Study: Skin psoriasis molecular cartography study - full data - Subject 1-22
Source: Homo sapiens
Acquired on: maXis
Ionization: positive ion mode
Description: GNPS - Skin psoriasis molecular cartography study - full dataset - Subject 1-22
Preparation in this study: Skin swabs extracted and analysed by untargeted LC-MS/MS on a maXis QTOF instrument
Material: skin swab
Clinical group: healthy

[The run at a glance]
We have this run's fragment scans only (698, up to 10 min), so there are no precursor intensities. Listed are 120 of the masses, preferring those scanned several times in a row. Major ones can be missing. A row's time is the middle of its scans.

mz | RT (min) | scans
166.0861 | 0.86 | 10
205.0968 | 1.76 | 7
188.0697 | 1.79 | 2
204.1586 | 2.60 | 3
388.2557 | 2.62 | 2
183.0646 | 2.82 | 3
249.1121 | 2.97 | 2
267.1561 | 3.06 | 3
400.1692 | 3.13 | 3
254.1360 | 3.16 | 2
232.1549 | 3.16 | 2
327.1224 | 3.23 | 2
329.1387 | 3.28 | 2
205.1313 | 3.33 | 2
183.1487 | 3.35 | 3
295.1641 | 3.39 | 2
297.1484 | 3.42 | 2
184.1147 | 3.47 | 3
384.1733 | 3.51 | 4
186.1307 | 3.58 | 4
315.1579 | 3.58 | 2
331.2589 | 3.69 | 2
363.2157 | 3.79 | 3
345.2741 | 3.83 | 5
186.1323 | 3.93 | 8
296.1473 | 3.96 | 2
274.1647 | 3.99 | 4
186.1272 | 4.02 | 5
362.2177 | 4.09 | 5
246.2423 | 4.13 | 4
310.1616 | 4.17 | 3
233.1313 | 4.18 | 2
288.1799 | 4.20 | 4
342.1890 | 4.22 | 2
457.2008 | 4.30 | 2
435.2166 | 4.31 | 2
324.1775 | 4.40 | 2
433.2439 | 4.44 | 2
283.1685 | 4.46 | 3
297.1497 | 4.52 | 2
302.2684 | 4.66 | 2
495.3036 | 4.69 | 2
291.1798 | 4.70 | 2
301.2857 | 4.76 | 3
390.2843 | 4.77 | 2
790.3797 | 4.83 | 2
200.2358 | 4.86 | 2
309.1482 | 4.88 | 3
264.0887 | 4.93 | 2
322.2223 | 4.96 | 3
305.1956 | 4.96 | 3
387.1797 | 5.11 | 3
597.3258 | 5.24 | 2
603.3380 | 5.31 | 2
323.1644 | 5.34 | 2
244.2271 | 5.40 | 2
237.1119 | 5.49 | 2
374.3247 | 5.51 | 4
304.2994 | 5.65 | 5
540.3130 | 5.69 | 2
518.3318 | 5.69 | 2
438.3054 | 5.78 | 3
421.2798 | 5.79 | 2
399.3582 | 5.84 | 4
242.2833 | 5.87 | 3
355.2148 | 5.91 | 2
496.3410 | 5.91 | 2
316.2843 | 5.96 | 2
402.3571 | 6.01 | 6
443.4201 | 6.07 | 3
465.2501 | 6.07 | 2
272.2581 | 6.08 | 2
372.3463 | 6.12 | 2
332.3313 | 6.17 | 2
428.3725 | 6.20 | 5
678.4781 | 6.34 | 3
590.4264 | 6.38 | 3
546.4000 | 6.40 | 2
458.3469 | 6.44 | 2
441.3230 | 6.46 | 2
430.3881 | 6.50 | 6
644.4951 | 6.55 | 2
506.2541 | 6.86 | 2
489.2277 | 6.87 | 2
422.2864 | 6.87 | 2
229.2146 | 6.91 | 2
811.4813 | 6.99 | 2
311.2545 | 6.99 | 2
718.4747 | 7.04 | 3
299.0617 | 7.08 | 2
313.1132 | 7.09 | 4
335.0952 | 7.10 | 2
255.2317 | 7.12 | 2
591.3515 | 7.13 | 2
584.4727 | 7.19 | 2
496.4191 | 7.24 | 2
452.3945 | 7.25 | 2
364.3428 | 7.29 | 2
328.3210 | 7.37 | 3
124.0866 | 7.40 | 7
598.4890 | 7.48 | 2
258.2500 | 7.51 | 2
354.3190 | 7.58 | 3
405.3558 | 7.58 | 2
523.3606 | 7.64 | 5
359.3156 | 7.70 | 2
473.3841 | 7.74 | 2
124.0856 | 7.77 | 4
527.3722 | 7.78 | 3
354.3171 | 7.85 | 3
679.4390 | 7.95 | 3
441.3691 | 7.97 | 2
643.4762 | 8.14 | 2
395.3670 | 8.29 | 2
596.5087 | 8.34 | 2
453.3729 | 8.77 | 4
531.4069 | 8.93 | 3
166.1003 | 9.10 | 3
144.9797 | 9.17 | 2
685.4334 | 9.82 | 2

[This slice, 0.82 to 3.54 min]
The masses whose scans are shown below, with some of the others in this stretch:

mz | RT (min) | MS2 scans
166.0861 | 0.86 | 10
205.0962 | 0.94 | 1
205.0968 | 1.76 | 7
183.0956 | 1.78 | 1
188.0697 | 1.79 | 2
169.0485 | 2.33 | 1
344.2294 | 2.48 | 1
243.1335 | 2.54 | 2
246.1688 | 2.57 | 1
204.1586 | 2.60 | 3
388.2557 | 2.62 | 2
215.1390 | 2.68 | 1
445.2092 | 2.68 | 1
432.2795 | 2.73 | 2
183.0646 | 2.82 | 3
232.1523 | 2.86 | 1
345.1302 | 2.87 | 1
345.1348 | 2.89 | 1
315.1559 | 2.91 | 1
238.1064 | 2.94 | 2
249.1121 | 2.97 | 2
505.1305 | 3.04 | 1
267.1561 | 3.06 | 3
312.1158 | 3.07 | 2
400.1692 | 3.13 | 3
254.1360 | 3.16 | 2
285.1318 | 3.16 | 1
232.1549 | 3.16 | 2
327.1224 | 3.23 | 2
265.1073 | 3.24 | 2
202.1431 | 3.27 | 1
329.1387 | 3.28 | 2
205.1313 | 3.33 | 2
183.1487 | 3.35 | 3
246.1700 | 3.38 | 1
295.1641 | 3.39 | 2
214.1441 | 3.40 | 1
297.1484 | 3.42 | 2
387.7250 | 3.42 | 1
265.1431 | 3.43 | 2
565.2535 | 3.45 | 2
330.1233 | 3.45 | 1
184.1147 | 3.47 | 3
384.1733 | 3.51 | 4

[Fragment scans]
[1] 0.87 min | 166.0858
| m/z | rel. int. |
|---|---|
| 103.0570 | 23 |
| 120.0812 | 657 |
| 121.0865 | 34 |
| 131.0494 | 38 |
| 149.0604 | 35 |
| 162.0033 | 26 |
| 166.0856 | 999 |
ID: Putatively Phenylalanine (C9H11NO2, [M+H]+): NC(Cc1ccccc1)C(=O)O. Compound class: Carboxylic acids and derivatives.
Fragment ions: 120.0812 C8H10N+ loss of CH2O2; 131.0494 C9H7O+ loss of H2O + NH3; 149.0604 C9H9O2+ loss of NH3; 166.0856 C9H12NO2+ (precursor)

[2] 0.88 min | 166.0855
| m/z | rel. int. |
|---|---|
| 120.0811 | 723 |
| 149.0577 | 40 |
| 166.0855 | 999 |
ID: [M+H]+ of C9H11NO2: Phenylalanine, NC(Cc1ccccc1)C(=O)O. (p = 0.93). Class: Carboxylic acids and derivatives.
Structure candidates for C9H11NO2 [M+H]+, most likely first: Phenylalanine, NC(Cc1ccccc1)C(=O)O, p=0.93; not listed, p=0.07
Fragment ions: 120.0811 C8H10N+ phenylalanine immonium; 166.0855 C9H12NO2+ (precursor)

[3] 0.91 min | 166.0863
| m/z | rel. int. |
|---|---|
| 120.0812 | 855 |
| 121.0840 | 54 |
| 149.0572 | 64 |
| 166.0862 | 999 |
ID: [M+H]+ of C9H11NO2: Phenylalanine, NC(Cc1ccccc1)C(=O)O. (p = 0.93). Class: Carboxylic acids and derivatives.
Structure candidates for C9H11NO2 [M+H]+, most likely first: Phenylalanine, NC(Cc1ccccc1)C(=O)O, p=0.93; not listed, p=0.07
Fragment ions: 120.0812 C8H10N+ phenylalanine immonium; 166.0862 C9H12NO2+ (precursor)

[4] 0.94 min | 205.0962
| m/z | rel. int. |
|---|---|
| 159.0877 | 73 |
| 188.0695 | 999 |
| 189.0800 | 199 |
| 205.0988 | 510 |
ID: Likely formula C11H12N2O2 ([M+H]+, ion C11H13N2O2+). (p = 0.90).
Fragment ions: 188.0695 C11H10NO2+ loss of NH3; 205.0988 C11H13N2O2+ (precursor)

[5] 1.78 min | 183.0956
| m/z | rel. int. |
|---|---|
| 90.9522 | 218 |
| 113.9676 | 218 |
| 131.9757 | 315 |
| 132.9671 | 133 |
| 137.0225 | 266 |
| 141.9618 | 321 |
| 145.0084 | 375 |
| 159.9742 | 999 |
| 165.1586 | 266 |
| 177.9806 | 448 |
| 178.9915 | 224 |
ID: Likely inorganic or metal-containing ion. This scan alone may not settle the call. (p = 0.77)

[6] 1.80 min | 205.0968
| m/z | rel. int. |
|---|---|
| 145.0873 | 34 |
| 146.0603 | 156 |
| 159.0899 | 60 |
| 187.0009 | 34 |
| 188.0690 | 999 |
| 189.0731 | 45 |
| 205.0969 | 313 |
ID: Level 2: Tryptophan | C11H12N2O2 | [M+H]+ | NC(Cc1c[nH]c2ccccc12)C(=O)O The spectrum does not separate it from O=C(O)CNCc1c[nH]c2ccccc12.
Fragment ions: 146.0603 C9H8NO+ loss of C2H5NO; 188.0690 C11H10NO2+ loss of NH3; 205.0969 C11H13N2O2+ (precursor)

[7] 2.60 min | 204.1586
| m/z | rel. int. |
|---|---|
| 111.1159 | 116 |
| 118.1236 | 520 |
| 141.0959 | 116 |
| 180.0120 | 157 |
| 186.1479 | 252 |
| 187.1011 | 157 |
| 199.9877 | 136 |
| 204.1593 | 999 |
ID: Likely formula C10H21NO3 ([M+H]+, ion C10H22NO3+). (p = 0.87).
Fragment ions: 111.1159 C8H15+ loss of C2H7NO3; 118.1236 C6H16NO+ loss of C4H6O2; 186.1479 C10H20NO2+ loss of H2O; 204.1593 C10H22NO3+ (precursor)

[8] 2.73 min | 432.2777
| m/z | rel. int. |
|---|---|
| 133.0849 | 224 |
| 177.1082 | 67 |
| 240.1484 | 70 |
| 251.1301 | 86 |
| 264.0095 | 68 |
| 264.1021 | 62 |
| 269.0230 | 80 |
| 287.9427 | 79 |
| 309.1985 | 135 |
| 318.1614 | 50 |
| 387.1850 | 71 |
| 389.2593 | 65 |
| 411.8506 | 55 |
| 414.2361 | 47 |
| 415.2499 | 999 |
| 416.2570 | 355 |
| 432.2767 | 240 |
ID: Best ion formula, uncertain: C18H42NO10+. This scan alone may not settle the call.

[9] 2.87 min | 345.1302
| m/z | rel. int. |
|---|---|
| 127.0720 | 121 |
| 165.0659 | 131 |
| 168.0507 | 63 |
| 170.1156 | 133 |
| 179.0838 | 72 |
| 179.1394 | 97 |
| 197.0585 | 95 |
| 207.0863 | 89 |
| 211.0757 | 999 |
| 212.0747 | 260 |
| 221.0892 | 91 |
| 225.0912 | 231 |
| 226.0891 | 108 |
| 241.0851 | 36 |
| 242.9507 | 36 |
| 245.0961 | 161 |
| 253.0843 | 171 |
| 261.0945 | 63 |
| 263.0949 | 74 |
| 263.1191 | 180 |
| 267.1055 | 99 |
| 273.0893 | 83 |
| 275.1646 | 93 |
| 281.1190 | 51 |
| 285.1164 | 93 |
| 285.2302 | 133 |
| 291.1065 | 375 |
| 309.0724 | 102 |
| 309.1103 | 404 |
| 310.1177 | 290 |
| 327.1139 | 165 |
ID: Likely formula C19H20O6 ([M+H]+, ion C19H21O6+). This scan alone may not settle the call. (p = 0.81).
Structure candidates for C19H20O6 [M+H]+, most likely first: carpinontriol B, O=C1CCc2ccc(O)c(c2)-c2cc(ccc2O)CC(O)C(O)C1O, p=0.09; Carpinontriol A, O=C1CC(O)C(O)Cc2ccc(O)c(c2)-c2cc(ccc2O)CC1O, p=0.08; O=C1CC(O)Cc2ccc(O)c(c2)-c2cc(ccc2O)CC(O)C1O, p=0.03; not listed, p=0.80
Fragment ions: 197.0585 C13H9O2+; 207.0863 C8H15O6+; 211.0757 C14H11O2+; 225.0912 C15H13O2+; 245.0961 C18H13O+; 253.0843 C16H13O3+ loss of C3H8O3; 273.0893 C19H13O2+; 281.1190 C18H17O3+ loss of CH2O2 + H2O; 309.1103 C19H17O4+ loss of 2 H2O; 310.1177 C19H18O4+•

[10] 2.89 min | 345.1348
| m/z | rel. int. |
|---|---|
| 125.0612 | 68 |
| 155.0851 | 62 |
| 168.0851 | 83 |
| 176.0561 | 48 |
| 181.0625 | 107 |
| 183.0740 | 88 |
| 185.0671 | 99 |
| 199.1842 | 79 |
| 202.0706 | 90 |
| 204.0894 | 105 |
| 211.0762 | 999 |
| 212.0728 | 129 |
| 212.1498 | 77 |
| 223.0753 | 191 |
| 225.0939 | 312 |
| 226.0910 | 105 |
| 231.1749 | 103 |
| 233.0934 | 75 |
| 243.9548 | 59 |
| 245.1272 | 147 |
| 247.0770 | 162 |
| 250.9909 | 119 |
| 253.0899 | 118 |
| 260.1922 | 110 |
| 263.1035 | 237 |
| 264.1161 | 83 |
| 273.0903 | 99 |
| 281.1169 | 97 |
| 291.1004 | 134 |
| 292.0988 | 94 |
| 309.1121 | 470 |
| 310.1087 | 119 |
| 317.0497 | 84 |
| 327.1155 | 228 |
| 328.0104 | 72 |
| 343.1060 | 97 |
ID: Best ion formula, uncertain: C19H21O6+. This scan alone may not settle the call. (p = 0.75).
Fragment ions: 155.0851 C12H11+; 211.0762 C14H11O2+; 223.0753 C15H11O2+; 247.0770 C17H11O2+; 273.0903 C19H13O2+; 281.1169 C18H17O3+ loss of CH2O2 + H2O; 291.1004 C19H15O3+ loss of 3 H2O; 309.1121 C19H17O4+ loss of 2 H2O

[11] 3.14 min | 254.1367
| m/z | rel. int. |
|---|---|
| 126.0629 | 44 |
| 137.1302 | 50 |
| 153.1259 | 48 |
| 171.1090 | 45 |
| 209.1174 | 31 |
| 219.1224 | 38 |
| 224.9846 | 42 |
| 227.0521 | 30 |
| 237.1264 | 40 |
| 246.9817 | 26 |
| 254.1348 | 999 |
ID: Best ion formula, uncertain: C11H21NNaO4+. This scan alone may not settle the call.

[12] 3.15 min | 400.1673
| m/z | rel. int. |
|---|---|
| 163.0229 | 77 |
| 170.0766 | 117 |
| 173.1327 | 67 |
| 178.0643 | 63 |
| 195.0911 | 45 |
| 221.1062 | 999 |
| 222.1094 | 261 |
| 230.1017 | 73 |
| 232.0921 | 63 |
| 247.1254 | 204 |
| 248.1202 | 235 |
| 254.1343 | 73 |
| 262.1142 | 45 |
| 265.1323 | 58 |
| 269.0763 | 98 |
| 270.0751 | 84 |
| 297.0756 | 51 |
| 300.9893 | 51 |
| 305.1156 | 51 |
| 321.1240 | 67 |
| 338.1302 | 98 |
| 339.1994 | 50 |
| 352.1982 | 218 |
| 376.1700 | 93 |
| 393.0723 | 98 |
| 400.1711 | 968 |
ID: [M+H]+ of C21H25N3O3S: Quetiapine Sulfoxide, [O-][S+]1c2ccccc2N=C(N2CCN(CCOCCO)CC2)c2ccccc21. (p = 1.00). Class: Benzothiazepines.
Structure candidates for C21H25N3O3S [M+H]+, most likely first: Quetiapine Sulfoxide, [O-][S+]1c2ccccc2N=C(N2CCN(CCOCCO)CC2)c2ccccc21, p=1.00; not listed, p=0.00
Fragment ions: 173.1327 C13H17+; 195.0911 C13H11N2+; 221.1062 C15H13N2+; 247.1254 C14H19N2S+; 248.1202 C13H18N3S+; 265.1323 C17H17N2O+; 338.1302 C19H20N3OS+ from *CCN1CCN(C2=Nc3ccccc3[S+]([O-])c3ccccc32)CC1; 400.1711 C21H26N3O3S+ (precursor)

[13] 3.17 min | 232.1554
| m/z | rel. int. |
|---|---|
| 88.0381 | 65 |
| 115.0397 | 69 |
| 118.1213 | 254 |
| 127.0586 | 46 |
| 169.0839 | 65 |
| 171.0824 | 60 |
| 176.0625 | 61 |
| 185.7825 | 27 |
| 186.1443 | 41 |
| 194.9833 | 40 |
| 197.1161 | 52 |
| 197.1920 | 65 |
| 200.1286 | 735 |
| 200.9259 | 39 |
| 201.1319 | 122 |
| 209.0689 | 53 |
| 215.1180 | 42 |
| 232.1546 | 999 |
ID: Composition C11H22NO4+; not identified further. This scan alone may not settle the call. (p = 0.94).
Fragment ions: 88.0381 C3H6NO2+; 115.0397 C5H7O3+; 118.1213 C6H16NO+; 197.1161 C11H17O3+ loss of H2O + NH3; 200.1286 C10H18NO3+ loss of CH4O; 232.1546 C11H22NO4+ (precursor)

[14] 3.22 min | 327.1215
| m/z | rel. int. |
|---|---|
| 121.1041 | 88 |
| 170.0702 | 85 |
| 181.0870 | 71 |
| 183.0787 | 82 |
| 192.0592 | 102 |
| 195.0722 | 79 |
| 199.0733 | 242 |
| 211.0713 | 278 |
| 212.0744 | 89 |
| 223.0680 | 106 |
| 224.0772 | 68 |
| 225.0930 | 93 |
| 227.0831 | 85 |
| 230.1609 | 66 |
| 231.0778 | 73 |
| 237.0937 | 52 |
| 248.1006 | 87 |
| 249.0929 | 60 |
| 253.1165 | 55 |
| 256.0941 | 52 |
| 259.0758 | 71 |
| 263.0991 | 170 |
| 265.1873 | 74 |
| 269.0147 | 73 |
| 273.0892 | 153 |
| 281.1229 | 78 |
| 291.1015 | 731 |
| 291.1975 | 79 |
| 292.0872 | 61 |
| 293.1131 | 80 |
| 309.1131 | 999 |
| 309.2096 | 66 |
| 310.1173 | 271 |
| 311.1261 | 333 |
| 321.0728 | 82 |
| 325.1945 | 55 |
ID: Likely formula C19H18O5 ([M+H]+, ion C19H19O5+). (p = 0.80).
Fragment ions: 181.0870 C10H13O3+; 259.0758 C18H11O2+; 273.0892 C19H13O2+ loss of 3 H2O; 291.1015 C19H15O3+ loss of 2 H2O; 309.1131 C19H17O4+ loss of H2O

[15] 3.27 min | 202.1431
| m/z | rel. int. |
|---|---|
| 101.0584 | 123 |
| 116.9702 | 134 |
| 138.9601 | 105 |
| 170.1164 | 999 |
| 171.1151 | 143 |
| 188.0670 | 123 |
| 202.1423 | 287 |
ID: Likely formula C10H19NO3 ([M+H]+, ion C10H20NO3+). (p = 0.87).
Fragment ions: 101.0584 C5H9O2+; 170.1164 C9H16NO2+ loss of CH4O; 202.1423 C10H20NO3+ (precursor)

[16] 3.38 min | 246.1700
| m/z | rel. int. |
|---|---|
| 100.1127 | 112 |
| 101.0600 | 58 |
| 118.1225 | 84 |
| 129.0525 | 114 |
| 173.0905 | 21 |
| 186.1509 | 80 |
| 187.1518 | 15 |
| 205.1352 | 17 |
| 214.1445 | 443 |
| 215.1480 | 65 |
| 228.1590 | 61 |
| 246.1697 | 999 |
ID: Best ion formula, uncertain: C12H24NO4+. This scan alone may not settle the call. (p = 0.72).
Fragment ions: 100.1127 C6H14N+; 101.0600 C5H9O2+; 118.1225 C6H16NO+; 214.1445 C11H20NO3+ loss of CH4O; 228.1590 C12H22NO3+ loss of H2O; 246.1697 C12H24NO4+ (precursor)

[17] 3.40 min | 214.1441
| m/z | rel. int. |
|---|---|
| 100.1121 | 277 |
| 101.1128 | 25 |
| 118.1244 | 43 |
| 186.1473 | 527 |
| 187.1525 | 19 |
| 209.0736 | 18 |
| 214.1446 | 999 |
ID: Composition C11H20NO3+; not identified further. (p = 0.98).
Fragment ions: 100.1121 C6H14N+; 186.1473 C10H20NO2+ loss of CO; 214.1446 C11H20NO3+ (precursor)

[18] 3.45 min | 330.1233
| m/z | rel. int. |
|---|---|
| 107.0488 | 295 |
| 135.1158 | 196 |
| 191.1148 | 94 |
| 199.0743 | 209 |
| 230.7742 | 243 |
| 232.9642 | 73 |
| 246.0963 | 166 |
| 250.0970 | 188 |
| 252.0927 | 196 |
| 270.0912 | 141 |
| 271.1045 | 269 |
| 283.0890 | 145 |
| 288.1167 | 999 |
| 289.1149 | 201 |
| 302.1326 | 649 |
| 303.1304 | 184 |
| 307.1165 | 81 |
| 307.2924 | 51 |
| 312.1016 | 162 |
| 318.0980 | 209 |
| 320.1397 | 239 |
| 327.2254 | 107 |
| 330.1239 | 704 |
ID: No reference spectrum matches. Ranked ion formulas (unconfirmed): C19H21ClNO2+, score 0.14.

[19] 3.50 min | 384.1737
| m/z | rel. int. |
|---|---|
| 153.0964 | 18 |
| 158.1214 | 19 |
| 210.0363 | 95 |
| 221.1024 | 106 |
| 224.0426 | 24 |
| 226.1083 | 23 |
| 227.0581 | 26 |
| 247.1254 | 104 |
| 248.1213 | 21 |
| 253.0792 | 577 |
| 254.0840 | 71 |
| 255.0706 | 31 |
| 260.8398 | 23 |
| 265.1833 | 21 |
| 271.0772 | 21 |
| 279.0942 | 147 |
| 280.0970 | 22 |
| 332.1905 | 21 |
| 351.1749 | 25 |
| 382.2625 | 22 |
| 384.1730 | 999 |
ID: Formula C21H25N3O2S, ion [M+H]+. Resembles Quetiapine (OCCOCCN1CCN(C2=Nc3ccccc3Sc3ccccc32)CC1) but not peak for peak; possibly an isomer. (Benzothiazepines).
Fragment ions: 210.0363 C13H8NS+; 247.1254 C14H19N2S+; 248.1213 C13H18N3S+; 253.0792 C15H13N2S+; 279.0942 C17H15N2S+; 384.1730 C21H26N3O2S+ (precursor)

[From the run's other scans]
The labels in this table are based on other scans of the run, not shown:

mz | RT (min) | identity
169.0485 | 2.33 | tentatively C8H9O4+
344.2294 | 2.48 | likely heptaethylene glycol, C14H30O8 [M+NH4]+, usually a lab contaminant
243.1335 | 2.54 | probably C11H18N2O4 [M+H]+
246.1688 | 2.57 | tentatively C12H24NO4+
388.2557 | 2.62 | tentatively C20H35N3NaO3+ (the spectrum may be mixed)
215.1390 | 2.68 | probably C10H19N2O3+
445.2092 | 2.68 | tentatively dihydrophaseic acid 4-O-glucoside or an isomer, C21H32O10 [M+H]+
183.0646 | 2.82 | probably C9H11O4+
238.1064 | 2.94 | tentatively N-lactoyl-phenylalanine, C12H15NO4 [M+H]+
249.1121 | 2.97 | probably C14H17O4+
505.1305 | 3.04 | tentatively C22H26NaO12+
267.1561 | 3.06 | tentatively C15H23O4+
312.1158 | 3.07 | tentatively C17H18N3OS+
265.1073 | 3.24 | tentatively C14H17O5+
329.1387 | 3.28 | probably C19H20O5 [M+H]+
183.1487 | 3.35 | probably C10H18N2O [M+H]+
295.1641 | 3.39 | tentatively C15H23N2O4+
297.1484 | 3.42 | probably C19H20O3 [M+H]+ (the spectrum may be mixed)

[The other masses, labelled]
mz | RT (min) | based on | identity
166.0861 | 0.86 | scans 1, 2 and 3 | putatively Phenylalanine, C9H11NO2 [M+H]+
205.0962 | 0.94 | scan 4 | probably C11H12N2O2 [M+H]+
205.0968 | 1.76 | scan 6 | putatively Tryptophan or an isomer, C11H12N2O2 [M+H]+
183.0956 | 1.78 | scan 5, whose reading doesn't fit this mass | not assigned
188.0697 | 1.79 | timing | probably [M+H-NH3]+ of the molecule that gives 205.0968 (putatively Tryptophan or an isomer)
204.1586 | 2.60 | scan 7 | probably C10H21NO3 [M+H]+
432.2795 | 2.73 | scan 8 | tentatively C18H42NO10+
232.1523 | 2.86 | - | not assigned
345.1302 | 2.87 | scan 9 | probably C19H20O6 [M+H]+
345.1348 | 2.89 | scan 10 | tentatively C19H21O6+
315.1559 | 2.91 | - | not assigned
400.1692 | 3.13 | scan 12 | Quetiapine Sulfoxide, C21H25N3O3S [M+H]+
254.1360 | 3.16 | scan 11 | tentatively C11H21NNaO4+
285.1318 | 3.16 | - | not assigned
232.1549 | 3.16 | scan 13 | probably C11H22NO4+
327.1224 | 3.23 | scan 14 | probably C19H18O5 [M+H]+
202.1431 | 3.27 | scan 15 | probably C10H19NO3 [M+H]+
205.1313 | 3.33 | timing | probably [M+Na]+ of the molecule that gives 183.1487 (C10H18N2O)
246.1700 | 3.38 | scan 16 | tentatively C12H24NO4+
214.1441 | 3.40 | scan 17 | C11H20NO3+
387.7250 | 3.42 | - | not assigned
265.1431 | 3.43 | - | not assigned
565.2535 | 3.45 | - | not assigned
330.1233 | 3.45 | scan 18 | not assigned
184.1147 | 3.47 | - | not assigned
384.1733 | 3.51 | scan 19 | tentatively Quetiapine or an isomer, C21H25N3O2S [M+H]+

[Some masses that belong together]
- At 1.76 min, 2 masses probably come from one molecule, putatively Tryptophan or an isomer (C11H12N2O2): 205.0968 [M+H]+ and 188.0697 [M+H-NH3]+.
- At 3.35 min, 2 masses probably come from one molecule, C10H18N2O: 183.1487 [M+H]+ and 205.1313 [M+Na]+.